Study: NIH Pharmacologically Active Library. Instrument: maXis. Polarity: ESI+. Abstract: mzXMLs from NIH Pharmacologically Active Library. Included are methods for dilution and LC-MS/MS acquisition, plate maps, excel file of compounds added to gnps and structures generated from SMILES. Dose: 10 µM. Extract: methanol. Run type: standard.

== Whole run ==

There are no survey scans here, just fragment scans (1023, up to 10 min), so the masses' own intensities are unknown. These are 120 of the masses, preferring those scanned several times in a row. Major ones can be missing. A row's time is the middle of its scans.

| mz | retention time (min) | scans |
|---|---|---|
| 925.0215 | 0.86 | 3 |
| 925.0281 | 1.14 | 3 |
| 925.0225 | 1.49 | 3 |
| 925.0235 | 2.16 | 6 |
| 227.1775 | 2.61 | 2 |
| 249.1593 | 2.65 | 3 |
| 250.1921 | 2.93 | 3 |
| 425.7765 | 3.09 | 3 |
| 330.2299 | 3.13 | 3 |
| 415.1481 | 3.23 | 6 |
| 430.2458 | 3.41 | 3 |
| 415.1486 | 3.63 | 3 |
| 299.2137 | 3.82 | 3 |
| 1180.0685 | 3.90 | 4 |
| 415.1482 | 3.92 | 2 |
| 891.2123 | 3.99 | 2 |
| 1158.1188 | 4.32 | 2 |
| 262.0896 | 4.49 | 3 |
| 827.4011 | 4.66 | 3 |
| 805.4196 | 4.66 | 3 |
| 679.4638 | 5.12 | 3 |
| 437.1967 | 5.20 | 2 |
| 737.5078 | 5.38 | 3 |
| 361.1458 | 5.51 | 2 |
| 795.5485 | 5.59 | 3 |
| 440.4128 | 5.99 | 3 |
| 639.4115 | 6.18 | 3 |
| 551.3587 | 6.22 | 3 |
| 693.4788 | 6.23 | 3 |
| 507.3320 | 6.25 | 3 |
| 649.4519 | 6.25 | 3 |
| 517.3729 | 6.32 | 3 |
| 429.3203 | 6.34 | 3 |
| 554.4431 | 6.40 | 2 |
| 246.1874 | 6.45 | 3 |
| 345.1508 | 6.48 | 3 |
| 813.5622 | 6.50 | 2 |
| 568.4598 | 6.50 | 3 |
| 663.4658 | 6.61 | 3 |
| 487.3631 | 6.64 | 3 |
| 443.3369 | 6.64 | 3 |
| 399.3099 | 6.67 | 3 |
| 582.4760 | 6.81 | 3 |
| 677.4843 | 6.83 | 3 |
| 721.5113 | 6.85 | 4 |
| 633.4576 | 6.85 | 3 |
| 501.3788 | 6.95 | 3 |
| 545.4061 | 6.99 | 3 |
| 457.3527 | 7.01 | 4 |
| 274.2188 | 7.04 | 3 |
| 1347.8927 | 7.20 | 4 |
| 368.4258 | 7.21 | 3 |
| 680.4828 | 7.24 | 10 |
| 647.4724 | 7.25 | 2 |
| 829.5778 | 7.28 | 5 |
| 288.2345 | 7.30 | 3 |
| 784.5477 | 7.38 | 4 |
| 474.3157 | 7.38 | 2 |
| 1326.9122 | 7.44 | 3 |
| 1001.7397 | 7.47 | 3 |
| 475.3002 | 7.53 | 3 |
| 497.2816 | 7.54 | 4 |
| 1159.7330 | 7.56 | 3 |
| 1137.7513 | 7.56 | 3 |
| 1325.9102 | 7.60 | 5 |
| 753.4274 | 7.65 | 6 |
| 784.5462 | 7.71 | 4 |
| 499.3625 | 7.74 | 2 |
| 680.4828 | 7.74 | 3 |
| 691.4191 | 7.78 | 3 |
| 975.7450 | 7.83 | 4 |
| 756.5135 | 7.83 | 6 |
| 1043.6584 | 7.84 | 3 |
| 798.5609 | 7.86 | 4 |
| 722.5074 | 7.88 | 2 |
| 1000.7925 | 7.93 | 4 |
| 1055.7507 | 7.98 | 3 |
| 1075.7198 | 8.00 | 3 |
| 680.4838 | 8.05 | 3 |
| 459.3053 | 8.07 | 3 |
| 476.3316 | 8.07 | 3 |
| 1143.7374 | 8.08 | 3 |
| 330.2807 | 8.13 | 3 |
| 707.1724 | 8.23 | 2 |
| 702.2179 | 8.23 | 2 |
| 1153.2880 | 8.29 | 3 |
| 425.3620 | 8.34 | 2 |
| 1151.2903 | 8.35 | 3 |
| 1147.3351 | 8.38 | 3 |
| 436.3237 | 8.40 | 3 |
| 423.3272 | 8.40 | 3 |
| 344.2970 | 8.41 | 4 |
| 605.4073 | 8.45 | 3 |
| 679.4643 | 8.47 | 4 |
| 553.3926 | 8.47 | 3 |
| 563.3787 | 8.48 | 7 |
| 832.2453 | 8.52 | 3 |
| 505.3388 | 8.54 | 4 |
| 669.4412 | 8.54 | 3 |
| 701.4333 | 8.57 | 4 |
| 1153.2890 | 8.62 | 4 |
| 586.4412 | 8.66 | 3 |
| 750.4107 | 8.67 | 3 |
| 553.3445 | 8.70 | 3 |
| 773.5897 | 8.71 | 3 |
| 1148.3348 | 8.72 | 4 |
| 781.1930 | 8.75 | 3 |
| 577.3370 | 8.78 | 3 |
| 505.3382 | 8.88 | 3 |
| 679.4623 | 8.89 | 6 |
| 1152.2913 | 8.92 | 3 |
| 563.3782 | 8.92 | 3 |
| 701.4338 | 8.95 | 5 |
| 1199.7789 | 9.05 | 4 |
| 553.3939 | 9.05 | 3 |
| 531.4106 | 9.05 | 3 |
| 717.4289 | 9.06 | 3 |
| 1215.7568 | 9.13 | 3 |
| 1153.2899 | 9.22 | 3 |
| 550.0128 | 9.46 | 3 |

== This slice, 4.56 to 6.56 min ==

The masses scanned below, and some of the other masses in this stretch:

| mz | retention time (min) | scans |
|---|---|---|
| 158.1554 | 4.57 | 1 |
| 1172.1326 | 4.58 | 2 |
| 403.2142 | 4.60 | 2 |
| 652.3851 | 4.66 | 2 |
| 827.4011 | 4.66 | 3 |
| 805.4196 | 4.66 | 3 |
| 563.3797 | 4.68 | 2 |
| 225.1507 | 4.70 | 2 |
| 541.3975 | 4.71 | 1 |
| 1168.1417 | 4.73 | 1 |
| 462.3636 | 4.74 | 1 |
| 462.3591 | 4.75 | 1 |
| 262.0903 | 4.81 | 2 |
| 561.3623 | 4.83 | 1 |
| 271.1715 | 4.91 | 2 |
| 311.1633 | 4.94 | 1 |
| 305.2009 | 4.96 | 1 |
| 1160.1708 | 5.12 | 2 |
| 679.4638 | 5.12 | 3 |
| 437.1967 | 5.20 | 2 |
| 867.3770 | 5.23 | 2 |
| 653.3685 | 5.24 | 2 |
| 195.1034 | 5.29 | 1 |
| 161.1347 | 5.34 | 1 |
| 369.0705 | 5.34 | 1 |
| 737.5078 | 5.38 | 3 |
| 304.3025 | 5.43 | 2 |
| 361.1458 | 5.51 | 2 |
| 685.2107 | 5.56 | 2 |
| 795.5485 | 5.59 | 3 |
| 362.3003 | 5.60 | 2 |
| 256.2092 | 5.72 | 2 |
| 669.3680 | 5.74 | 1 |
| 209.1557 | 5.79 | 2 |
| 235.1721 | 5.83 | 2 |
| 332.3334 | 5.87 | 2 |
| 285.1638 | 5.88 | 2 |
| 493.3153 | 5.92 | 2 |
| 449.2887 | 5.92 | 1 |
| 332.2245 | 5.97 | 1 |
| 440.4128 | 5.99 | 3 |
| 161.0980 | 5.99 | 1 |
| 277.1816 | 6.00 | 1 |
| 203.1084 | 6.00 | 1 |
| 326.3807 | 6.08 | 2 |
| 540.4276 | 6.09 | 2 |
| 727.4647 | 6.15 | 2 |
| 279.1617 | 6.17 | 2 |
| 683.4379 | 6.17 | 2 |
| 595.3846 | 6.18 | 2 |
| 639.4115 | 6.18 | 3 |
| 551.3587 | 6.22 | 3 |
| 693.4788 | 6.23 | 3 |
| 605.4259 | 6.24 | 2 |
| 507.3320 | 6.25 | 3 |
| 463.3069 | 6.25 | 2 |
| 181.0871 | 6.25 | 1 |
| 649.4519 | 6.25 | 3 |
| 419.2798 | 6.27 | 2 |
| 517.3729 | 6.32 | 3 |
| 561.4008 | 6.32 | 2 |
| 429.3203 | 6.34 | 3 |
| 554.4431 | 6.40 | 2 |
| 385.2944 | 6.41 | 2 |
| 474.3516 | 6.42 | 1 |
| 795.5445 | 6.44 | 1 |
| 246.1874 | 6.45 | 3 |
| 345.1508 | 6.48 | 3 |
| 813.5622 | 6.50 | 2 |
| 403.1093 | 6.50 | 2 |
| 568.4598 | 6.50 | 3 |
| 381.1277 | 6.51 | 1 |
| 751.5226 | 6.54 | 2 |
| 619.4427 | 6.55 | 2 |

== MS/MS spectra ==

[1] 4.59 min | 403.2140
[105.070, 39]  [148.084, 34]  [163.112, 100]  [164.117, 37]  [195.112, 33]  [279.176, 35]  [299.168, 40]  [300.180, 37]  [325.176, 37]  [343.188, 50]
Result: [M+H]+ of C23H30O6; best candidate, uncertain: Cortisone acetate, CC(=O)OCC(=O)C1(O)CCC2C3CCC4=CC(=O)CCC4(C)C3C(=O)CC21C. Much of the strong signal is not assigned to this ion.

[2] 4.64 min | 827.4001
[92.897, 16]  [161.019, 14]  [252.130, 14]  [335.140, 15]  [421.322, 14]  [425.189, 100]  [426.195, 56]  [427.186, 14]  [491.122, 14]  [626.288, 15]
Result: Elutes with scan 1, and the two masses fit one molecule, C23H30O6, as [M+H]+ there and [2M+Na]+ here. [2M+Na]+ of C23H30O6; a weak lead is Cortisone acetate, CC(=O)OCC(=O)C1(O)CCC2C3CCC4=CC(=O)CCC4(C)C3C(=O)CC21C or something close to it. This ion alone may not settle the call.
Assigned peaks: 491.122 C23H23O12+; 161.019 C7H6NaO3+

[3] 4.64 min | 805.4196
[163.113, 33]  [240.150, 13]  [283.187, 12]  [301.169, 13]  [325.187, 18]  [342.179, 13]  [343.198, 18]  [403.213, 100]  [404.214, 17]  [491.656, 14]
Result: Comes out with scan 1, and together they fit one molecule, C23H30O6, as [M+H]+ there and [2M+H]+ here. So this ion is probably C46H61O12+.
Assigned peaks: 343.198 C14H31O9+; 325.187 C14H29O8+; 283.187 C16H27O4+

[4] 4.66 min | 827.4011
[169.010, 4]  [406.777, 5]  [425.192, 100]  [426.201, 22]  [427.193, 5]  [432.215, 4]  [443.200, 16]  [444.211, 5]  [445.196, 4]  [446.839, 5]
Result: Elutes with scan 1, and the two masses fit one molecule, C23H30O6, as [M+H]+ there and [2M+Na]+ here. [2M+Na]+ of C23H30O6; a weak lead is Cortisone acetate, CC(=O)OCC(=O)C1(O)CCC2C3CCC4=CC(=O)CCC4(C)C3C(=O)CC21C or something close to it. This ion alone may not settle the call.
Assigned peaks: 169.010 C5H6NaO5+

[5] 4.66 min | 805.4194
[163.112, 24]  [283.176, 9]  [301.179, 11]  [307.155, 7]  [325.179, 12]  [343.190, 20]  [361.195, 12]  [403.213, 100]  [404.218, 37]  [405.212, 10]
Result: Appears at about the same time as scan 1, and together they fit one molecule, C23H30O6, as [M+H]+ there and [2M+H]+ here. So this ion is probably C46H61O12+.
Assigned peaks: 405.212 C19H33O9+; 361.195 C28H25+; 343.190 C21H27O4+; 325.179 C21H25O3+; 307.155 C17H23O5+; 301.179 C19H25O3+; 283.176 C12H27O7+; 163.112 C11H15O+

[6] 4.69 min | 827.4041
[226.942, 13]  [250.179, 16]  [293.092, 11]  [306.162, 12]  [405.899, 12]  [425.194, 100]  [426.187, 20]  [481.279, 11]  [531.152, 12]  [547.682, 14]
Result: Appears at about the same time as scan 1, and the two masses fit one molecule, C23H30O6, as [M+H]+ there and [2M+Na]+ here. So this ion is probably C46H60NaO12+.
Assigned peaks: 531.152 C26H27O12+

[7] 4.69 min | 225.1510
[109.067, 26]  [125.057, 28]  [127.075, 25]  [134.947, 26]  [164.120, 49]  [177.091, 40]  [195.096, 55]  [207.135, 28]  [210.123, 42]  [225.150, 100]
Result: Best ion formula, uncertain: C13H21O3+. This scan alone may not settle the call. Much of the strong signal is not assigned to this ion.

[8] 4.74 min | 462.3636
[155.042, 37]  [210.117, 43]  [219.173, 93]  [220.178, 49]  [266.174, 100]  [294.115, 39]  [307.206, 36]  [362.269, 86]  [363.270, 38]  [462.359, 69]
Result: Best ion formula, uncertain: C28H48NO4+. This scan alone may not settle the call. Much of the strong signal is not assigned to this ion.

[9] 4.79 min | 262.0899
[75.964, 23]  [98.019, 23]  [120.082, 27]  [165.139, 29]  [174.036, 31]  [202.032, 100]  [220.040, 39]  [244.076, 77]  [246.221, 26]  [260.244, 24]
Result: Best ion formula, uncertain: C14H13FNO3+. Much of the strong signal is not assigned to this ion.

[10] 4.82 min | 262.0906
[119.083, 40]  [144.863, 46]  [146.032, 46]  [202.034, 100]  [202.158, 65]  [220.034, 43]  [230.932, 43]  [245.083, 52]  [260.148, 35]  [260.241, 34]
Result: Best ion formula, uncertain: C14H13FNO3+. This scan alone may not settle the call. Much of the strong signal is not assigned to this ion.

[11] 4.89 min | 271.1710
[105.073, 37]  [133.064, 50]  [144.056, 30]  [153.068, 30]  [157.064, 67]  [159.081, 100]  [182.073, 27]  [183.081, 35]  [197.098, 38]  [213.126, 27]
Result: Best ion formula, uncertain: C18H23O2+.
Assigned peaks: 213.126 C15H17O+ (loss of C3H6O); 183.081 C13H11O+ (loss of C5H12O); 159.081 C11H11O+ (loss of C7H12O); 157.064 C11H9O+ (loss of C7H14O); 153.068 C12H9+ (loss of C6H14O2); 133.064 C9H9O+ (loss of C9H14O)

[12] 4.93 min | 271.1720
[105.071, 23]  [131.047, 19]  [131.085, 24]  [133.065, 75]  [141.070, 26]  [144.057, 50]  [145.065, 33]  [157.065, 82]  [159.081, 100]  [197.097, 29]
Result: Ion formula C18H23O2+; adduct and structure open. Class: Steroids and steroid derivatives.
Assigned peaks: 197.097 C14H13O+ (loss of C4H10O); 159.081 C11H11O+ (loss of C7H12O); 157.065 C11H9O+ (loss of C7H14O); 145.065 C10H9O+ (loss of C8H14O); 141.070 C11H9+ (loss of C7H14O2); 133.065 C9H9O+ (loss of C9H14O); 131.085 C10H11+ (loss of C8H12O2); 105.071 C8H9+ (loss of C10H14O2)

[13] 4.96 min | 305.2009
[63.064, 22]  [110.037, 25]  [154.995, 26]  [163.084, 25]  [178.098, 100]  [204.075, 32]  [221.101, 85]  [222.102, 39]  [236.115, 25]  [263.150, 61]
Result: [M+H]+ of C16H24N4O2; best candidate, uncertain: 8-Cyclopentyl-1,3-dipropylxanthine, CCCn1c(=O)c2nc(C3CCCC3)[nH]c2n(CCC)c1=O.

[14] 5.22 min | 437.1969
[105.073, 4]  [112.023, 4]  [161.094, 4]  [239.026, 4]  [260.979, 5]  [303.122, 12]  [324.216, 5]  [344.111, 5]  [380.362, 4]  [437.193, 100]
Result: Best ion formula, uncertain: C24H30NaO6+. This ion alone may not settle the call.

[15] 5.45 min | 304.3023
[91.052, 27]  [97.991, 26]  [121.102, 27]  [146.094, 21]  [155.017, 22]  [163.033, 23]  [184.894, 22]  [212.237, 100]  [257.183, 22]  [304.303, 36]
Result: [M]+ of C21H38N; a weak lead is Benzododecinium, CCCCCCCCCCCC[N+](C)(C)Cc1ccccc1 or something close to it.

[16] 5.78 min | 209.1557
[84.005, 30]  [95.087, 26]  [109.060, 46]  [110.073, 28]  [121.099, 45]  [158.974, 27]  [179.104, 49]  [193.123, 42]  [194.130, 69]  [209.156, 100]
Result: Best ion formula, uncertain: C13H21O2+. This scan alone may not settle the call. Much of the strong signal is not assigned to this ion.

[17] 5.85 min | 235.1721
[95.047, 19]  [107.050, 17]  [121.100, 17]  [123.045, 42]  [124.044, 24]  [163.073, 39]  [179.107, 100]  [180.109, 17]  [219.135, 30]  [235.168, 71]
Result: Best ion formula, uncertain: C15H23O2+. This scan alone may not settle the call.

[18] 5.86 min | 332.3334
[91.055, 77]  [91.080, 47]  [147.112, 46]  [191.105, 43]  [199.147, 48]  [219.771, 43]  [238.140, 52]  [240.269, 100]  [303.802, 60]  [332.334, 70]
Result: [M]+ of C23H42N; probably Benzyl-dimethyl-tetradecylammonium, CCCCCCCCCCCCCC[N+](C)(C)Cc1ccccc1 or a near isomer. Much of the strong signal is not assigned to this ion.

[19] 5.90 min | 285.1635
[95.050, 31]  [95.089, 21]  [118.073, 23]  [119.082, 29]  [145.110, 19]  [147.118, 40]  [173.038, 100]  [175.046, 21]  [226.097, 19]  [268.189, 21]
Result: Ion formula C15H26O3P+; adduct and structure open. This scan alone may not settle the call. Much of the strong signal is not assigned to this ion.

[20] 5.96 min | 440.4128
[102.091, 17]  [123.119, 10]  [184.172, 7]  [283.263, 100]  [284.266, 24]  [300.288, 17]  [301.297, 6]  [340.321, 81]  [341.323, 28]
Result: Ion C27H54NO3+, likely [M+H]+ of C27H53NO3; structure open. Class: Fatty Acyls.
Chance of each structure for C27H53NO3 [M+H]+: CCCCCCCCCCCCCCCC(=O)OCCN1C(C)(C)CC(O)CC1(C)C (in silico) (21%); something else (79%)
Assigned peaks: 340.321 C21H42NO2+ (loss of C6H12O); 300.288 C18H38NO2+ (loss of C9H16O); 283.263 C18H35O2+ (loss of C9H19NO); 102.091 C5H12NO+

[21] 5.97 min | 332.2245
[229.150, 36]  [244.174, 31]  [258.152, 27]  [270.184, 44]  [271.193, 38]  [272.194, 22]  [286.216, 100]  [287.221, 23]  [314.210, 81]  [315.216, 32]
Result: Best ion formula, uncertain: C20H30NO3+.
Assigned peaks: 314.210 C20H28NO2+ (loss of H2O); 286.216 C19H28NO+ (loss of CH2O2); 270.184 C18H24NO+ (loss of C2H6O2)

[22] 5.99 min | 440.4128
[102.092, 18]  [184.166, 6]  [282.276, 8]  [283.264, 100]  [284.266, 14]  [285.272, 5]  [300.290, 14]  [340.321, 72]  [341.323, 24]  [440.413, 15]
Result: Ion C27H54NO3+, likely [M+H]+ of C27H53NO3; structure open. Class: Fatty Acyls.
Chance of each structure for C27H53NO3 [M+H]+: CCCCCCCCCCCCCCCC(=O)OCCN1C(C)(C)CC(O)CC1(C)C (in silico) (21%); something else (79%)
Assigned peaks: 440.413 C27H54NO3+ (precursor); 340.321 C21H42NO2+ (loss of C6H12O); 300.290 C18H38NO2+ (loss of C9H16O); 283.264 C18H35O2+ (loss of C9H19NO); 282.276 C18H36NO+ (loss of C9H18O2); 102.092 C5H12NO+

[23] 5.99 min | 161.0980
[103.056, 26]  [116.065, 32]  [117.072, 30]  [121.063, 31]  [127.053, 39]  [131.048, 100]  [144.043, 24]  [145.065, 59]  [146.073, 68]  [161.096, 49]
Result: Ion formula C11H13O+; adduct and structure open. This scan alone may not settle the call.
Assigned peaks: 161.096 C11H13O+ (precursor); 145.065 C10H9O+ (loss of CH4); 131.048 C9H7O+ (loss of C2H6); 127.053 C10H7+; 121.063 C8H9O+ (loss of C3H4); 103.056 C8H7+ (loss of C3H6O)

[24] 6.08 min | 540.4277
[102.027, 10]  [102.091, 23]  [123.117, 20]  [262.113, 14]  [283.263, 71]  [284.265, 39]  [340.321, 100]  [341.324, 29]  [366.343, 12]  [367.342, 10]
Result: Best ion formula, uncertain: C31H58NO6+.
Assigned peaks: 340.321 C21H42NO2+; 283.263 C18H35O2+; 123.117 C9H15+; 102.091 C5H12NO+

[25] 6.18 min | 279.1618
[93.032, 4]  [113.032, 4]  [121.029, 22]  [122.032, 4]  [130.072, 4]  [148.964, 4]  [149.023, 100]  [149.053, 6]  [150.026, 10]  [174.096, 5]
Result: Best ion formula, uncertain: C16H23O4+. This scan alone may not settle the call.
Chance of each structure for C16H22O4 [M+H]+: Dibutyl phthalate, CCCCOC(=O)c1ccccc1C(=O)OCCCC (25%); Diisobutyl phthalate, CC(C)COC(=O)c1ccccc1C(=O)OCC(C)C (3%); something else (72%)
Assigned peaks: 149.023 C8H5O3+ (loss of C8H18O); 121.029 C7H5O2+ (loss of C9H18O2); 93.032 C6H5O+ (loss of C10H18O3)

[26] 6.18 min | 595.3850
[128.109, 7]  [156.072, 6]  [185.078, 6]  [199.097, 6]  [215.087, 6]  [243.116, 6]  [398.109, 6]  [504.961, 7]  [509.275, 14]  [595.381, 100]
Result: Best ion formula, uncertain: C33H55O9+. This scan alone may not settle the call.

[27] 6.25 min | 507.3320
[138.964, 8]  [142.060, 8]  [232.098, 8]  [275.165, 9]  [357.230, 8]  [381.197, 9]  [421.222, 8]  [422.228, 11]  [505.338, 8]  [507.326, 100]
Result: Best ion formula, uncertain: C29H47O7+. This scan alone may not settle the call.

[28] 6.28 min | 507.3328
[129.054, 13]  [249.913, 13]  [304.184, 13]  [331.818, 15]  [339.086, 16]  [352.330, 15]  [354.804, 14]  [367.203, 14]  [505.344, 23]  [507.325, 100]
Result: Best ion formula, uncertain: C29H47O7+. This scan alone may not settle the call. Much of the strong signal is not assigned to this ion.

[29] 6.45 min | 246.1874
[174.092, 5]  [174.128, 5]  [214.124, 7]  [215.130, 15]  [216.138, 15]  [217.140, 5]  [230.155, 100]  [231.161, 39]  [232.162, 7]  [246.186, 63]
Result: Ion C16H24NO+, likely [M+H]+ of C16H23NO; structure open.
Chance of each structure for C16H23NO [M+H]+: 5,7-ditert-butyl-2-methyl-1,3-benzoxazole, Cc1nc2cc(C(C)(C)C)cc(C(C)(C)C)c2o1 (33%); 6,8-ditert-butyl-2H-pyrano[2,3-c]pyridine, CC(C)(C)c1cc2c(c(C(C)(C)C)n1)OCC=C2 (4%); something else (63%)
Assigned peaks: 246.186 C16H24NO+ (precursor); 230.155 C15H20NO+ (loss of CH4); 216.138 C14H18NO+ (loss of C2H6); 174.128 C12H16N+ (loss of C4H8O); 174.092 C11H12NO+ (loss of C5H12)

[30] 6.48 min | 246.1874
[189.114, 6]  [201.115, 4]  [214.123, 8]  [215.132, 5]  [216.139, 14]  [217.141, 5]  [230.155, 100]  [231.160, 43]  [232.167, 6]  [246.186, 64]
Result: Ion C16H24NO+, likely [M+H]+ of C16H23NO; structure open.
Chance of each structure for C16H23NO [M+H]+: 5,7-ditert-butyl-2-methyl-1,3-benzoxazole, Cc1nc2cc(C(C)(C)C)cc(C(C)(C)C)c2o1 (33%); 6,8-ditert-butyl-2H-pyrano[2,3-c]pyridine, CC(C)(C)c1cc2c(c(C(C)(C)C)n1)OCC=C2 (4%); something else (63%)
Assigned peaks: 246.186 C16H24NO+ (precursor); 232.167 C15H22NO+ (loss of CH2); 230.155 C15H20NO+ (loss of CH4); 216.139 C14H18NO+ (loss of C2H6)

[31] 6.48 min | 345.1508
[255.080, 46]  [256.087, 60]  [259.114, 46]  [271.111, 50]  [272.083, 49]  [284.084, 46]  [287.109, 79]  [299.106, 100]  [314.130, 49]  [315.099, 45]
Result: Best ion formula, uncertain: C23H21O3+. Possibly formed in the source.
Assigned peaks: 315.099 C21H15O3+ (loss of C2H6); 299.106 C21H15O2+ (loss of C2H6O); 287.109 C20H15O2+ (loss of C3H6O); 271.111 C20H15O+ (loss of C3H6O2); 255.080 C19H11O+ (loss of C4H10O2)

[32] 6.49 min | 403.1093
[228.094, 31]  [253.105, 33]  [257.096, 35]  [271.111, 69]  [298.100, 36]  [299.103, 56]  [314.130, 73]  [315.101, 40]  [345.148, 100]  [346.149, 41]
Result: [M+Na]+ of C23H21ClO3; best candidate, uncertain: Chlorotrianisene, COc1ccc(C(Cl)=C(c2ccc(OC)cc2)c2ccc(OC)cc2)cc1.
Chance of each structure for C23H21ClO3 [M+Na]+: Chlorotrianisene, COc1ccc(C(Cl)=C(c2ccc(OC)cc2)c2ccc(OC)cc2)cc1 (58%); COc1ccc(C(Cl)=C(c2ccccc2OC)c2ccccc2OC)cc1 (3%); something else (39%)
Assigned peaks: 345.148 C23H21O3+ (loss of ClNa)

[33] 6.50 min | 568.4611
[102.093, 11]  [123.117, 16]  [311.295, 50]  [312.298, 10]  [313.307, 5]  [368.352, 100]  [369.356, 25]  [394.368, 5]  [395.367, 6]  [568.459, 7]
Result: Ion C33H62NO6+, likely [M+H]+ of C33H61NO6; structure open.
Chance of each structure for C33H61NO6 [M+H]+: CCCCCCCCCCCCCCCCCC(=O)OCCN1C(C)(C)CC(OC(=O)CCC(=O)O)CC1(C)C (in silico) (22%); something else (78%)
Assigned peaks: 568.459 C33H62NO6+ (precursor); 394.368 C25H48NO2+ (loss of C8H14O4); 368.352 C23H46NO2+; 313.307 C20H41O2+; 311.295 C20H39O2+; 123.117 C9H15+; 102.093 C5H12NO+

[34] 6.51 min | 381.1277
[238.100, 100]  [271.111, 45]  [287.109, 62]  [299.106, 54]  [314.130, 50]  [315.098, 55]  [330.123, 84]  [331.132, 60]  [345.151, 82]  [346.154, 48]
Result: Elutes with scan 32, and together they fit one molecule, C23H21ClO3, as [M+Na]+ there and [M+H]+ here. [M+H]+ of C23H21ClO3: Chlorotrianisene, COc1ccc(C(Cl)=C(c2ccc(OC)cc2)c2ccc(OC)cc2)cc1.
Chance of each structure for C23H21ClO3 [M+H]+: Chlorotrianisene, COc1ccc(C(Cl)=C(c2ccc(OC)cc2)c2ccc(OC)cc2)cc1 (100%); something else (0%)
Assigned peaks: 345.151 C23H21O3+ (loss of HCl); 331.132 C22H19O3+ (loss of CH3Cl); 299.106 C21H15O2+; 287.109 C20H15O2+ (loss of C3H7ClO)

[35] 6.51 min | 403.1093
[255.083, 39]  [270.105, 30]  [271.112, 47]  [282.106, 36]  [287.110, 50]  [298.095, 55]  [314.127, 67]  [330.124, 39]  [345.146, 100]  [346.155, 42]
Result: Elutes with scan 34, and together they fit one molecule, C23H21ClO3, as [M+H]+ there and [M+Na]+ here. [M+Na]+ of C23H21ClO3; best candidate, uncertain: Chlorotrianisene, COc1ccc(C(Cl)=C(c2ccc(OC)cc2)c2ccc(OC)cc2)cc1.
Chance of each structure for C23H21ClO3 [M+Na]+: Chlorotrianisene, COc1ccc(C(Cl)=C(c2ccc(OC)cc2)c2ccc(OC)cc2)cc1 (58%); something else (42%)
Assigned peaks: 345.146 C23H21O3+ (loss of ClNa)

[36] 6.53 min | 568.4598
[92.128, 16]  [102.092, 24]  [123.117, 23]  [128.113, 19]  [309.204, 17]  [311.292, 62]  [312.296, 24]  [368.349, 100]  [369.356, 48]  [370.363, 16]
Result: Ion C33H62NO6+, likely [M+H]+ of C33H61NO6; structure open. This scan alone may not settle the call.
Chance of each structure for C33H61NO6 [M+H]+: CCCCCCCCCCCCCCCCCC(=O)OCCN1C(C)(C)CC(OC(=O)CCC(=O)O)CC1(C)C (in silico) (18%); something else (82%)
Assigned peaks: 370.363 C23H48NO2+ (loss of C10H14O4); 368.349 C23H46NO2+; 311.292 C20H39O2+; 309.204 C18H29O4+; 123.117 C9H15+; 102.092 C5H12NO+

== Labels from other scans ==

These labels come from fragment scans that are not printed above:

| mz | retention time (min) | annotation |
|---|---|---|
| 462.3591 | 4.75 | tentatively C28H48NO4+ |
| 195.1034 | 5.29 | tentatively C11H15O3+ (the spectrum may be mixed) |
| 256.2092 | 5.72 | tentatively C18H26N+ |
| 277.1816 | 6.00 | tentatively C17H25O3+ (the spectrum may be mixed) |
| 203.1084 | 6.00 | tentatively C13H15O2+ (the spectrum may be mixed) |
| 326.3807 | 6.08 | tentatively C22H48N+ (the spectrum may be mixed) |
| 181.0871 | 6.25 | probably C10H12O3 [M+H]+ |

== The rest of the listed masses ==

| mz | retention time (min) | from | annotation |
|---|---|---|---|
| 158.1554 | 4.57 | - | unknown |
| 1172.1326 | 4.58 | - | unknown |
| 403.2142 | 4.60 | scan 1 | tentatively Cortisone acetate, C23H30O6 [M+H]+ (the spectrum may be mixed) |
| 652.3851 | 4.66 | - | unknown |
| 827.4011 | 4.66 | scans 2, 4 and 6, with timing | probably [2M+Na]+ of the molecule that gives 403.2142 (tentatively Cortisone acetate) |
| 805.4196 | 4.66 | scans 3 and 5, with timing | probably [2M+H]+ of the molecule that gives 403.2142 (tentatively Cortisone acetate) |
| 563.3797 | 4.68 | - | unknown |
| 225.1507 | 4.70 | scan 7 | tentatively C13H21O3+ (the spectrum may be mixed) |
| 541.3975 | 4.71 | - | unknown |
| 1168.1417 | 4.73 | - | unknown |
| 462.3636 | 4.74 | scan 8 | tentatively C28H48NO4+ (the spectrum may be mixed) |
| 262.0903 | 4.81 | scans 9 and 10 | tentatively C14H13FNO3+ (the spectrum may be mixed) |
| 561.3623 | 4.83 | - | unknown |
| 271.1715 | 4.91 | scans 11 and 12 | tentatively C18H23O2+ |
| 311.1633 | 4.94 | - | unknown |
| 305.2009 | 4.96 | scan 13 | tentatively 8-Cyclopentyl-1,3-dipropylxanthine, C16H24N4O2 [M+H]+ |
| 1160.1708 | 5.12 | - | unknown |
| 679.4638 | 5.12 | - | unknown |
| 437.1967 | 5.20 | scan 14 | tentatively C24H30NaO6+ |
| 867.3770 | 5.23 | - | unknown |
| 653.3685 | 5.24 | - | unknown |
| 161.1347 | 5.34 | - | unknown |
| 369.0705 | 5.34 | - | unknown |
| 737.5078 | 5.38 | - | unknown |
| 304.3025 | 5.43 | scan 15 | tentatively Benzododecinium or an isomer, C21H38N [M]+, usually a lab contaminant |
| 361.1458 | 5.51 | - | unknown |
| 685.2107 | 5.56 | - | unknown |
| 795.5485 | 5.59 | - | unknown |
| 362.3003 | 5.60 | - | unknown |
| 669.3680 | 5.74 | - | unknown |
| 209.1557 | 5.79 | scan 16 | tentatively C13H21O2+ (the spectrum may be mixed) |
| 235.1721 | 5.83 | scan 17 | tentatively C15H23O2+ |
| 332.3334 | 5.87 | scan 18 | likely Benzyl-dimethyl-tetradecylammonium or an isomer, C23H42N [M]+ (the spectrum may be mixed), usually a lab contaminant |
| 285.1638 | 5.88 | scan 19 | probably C15H26O3P+ (the spectrum may be mixed) |
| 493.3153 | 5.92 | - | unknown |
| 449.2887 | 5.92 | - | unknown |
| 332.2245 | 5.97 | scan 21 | tentatively C20H30NO3+ |
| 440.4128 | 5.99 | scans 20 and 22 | probably C27H53NO3 [M+H]+ |
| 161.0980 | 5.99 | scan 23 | probably C11H13O+ |
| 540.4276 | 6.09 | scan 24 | tentatively C31H58NO6+ |
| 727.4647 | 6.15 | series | likely an ethoxylated polymer, one of a series 44.026 Da apart in neutral mass |
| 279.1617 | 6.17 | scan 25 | tentatively C16H23O4+ |
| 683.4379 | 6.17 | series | likely an ethoxylated polymer, one of a series 44.026 Da apart in neutral mass |
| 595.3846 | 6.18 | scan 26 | tentatively C33H55O9+, in a PEG-type series, so probably a contaminant |
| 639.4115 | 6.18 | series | likely an ethoxylated polymer, one of a series 44.026 Da apart in neutral mass |
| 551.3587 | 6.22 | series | likely an ethoxylated polymer, one of a series 44.026 Da apart in neutral mass |
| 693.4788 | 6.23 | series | likely an ethoxylated polymer, one of a series 44.026 Da apart in neutral mass |
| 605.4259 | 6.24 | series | likely an ethoxylated polymer, one of a series 44.026 Da apart in neutral mass |
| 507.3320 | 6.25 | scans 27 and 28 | tentatively C29H47O7+, in a PEG-type series, so probably a contaminant |
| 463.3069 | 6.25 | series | likely an ethoxylated polymer, one of a series 44.026 Da apart in neutral mass |
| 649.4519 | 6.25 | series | likely an ethoxylated polymer, one of a series 44.026 Da apart in neutral mass |
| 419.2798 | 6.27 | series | likely an ethoxylated polymer, one of a series 44.026 Da apart in neutral mass |
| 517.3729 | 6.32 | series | likely an ethoxylated polymer, one of a series 44.026 Da apart in neutral mass |
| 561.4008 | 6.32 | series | likely an ethoxylated polymer, one of a series 44.026 Da apart in neutral mass |
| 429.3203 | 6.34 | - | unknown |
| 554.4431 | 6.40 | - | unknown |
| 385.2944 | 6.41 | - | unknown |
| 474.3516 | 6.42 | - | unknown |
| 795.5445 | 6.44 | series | likely an ethoxylated polymer, one of a series 44.026 Da apart in neutral mass |
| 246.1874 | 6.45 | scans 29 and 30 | probably C16H23NO [M+H]+ |
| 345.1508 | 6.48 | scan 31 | tentatively C23H21O3+ |
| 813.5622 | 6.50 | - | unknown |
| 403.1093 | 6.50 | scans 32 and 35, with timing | probably [M+Na]+ of the molecule that gives 381.1277 (Chlorotrianisene) |
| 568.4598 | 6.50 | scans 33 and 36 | probably C33H61NO6 [M+H]+ |
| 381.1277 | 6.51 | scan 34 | Chlorotrianisene, C23H21ClO3 [M+H]+ |
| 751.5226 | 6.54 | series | likely an ethoxylated polymer, one of a series 44.026 Da apart in neutral mass |
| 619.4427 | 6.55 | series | likely an ethoxylated polymer, one of a series 44.026 Da apart in neutral mass |

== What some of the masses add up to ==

- At 4.60 min, 3 masses probably come from one molecule, tentatively Cortisone acetate (C23H30O6): 403.2142 [M+H]+, 805.4196 [2M+H]+ and 827.4011 [2M+Na]+.
- At 6.51 min, 2 masses probably come from one molecule, Chlorotrianisene (C23H21ClO3): 381.1277 [M+H]+ and 403.1093 [M+Na]+.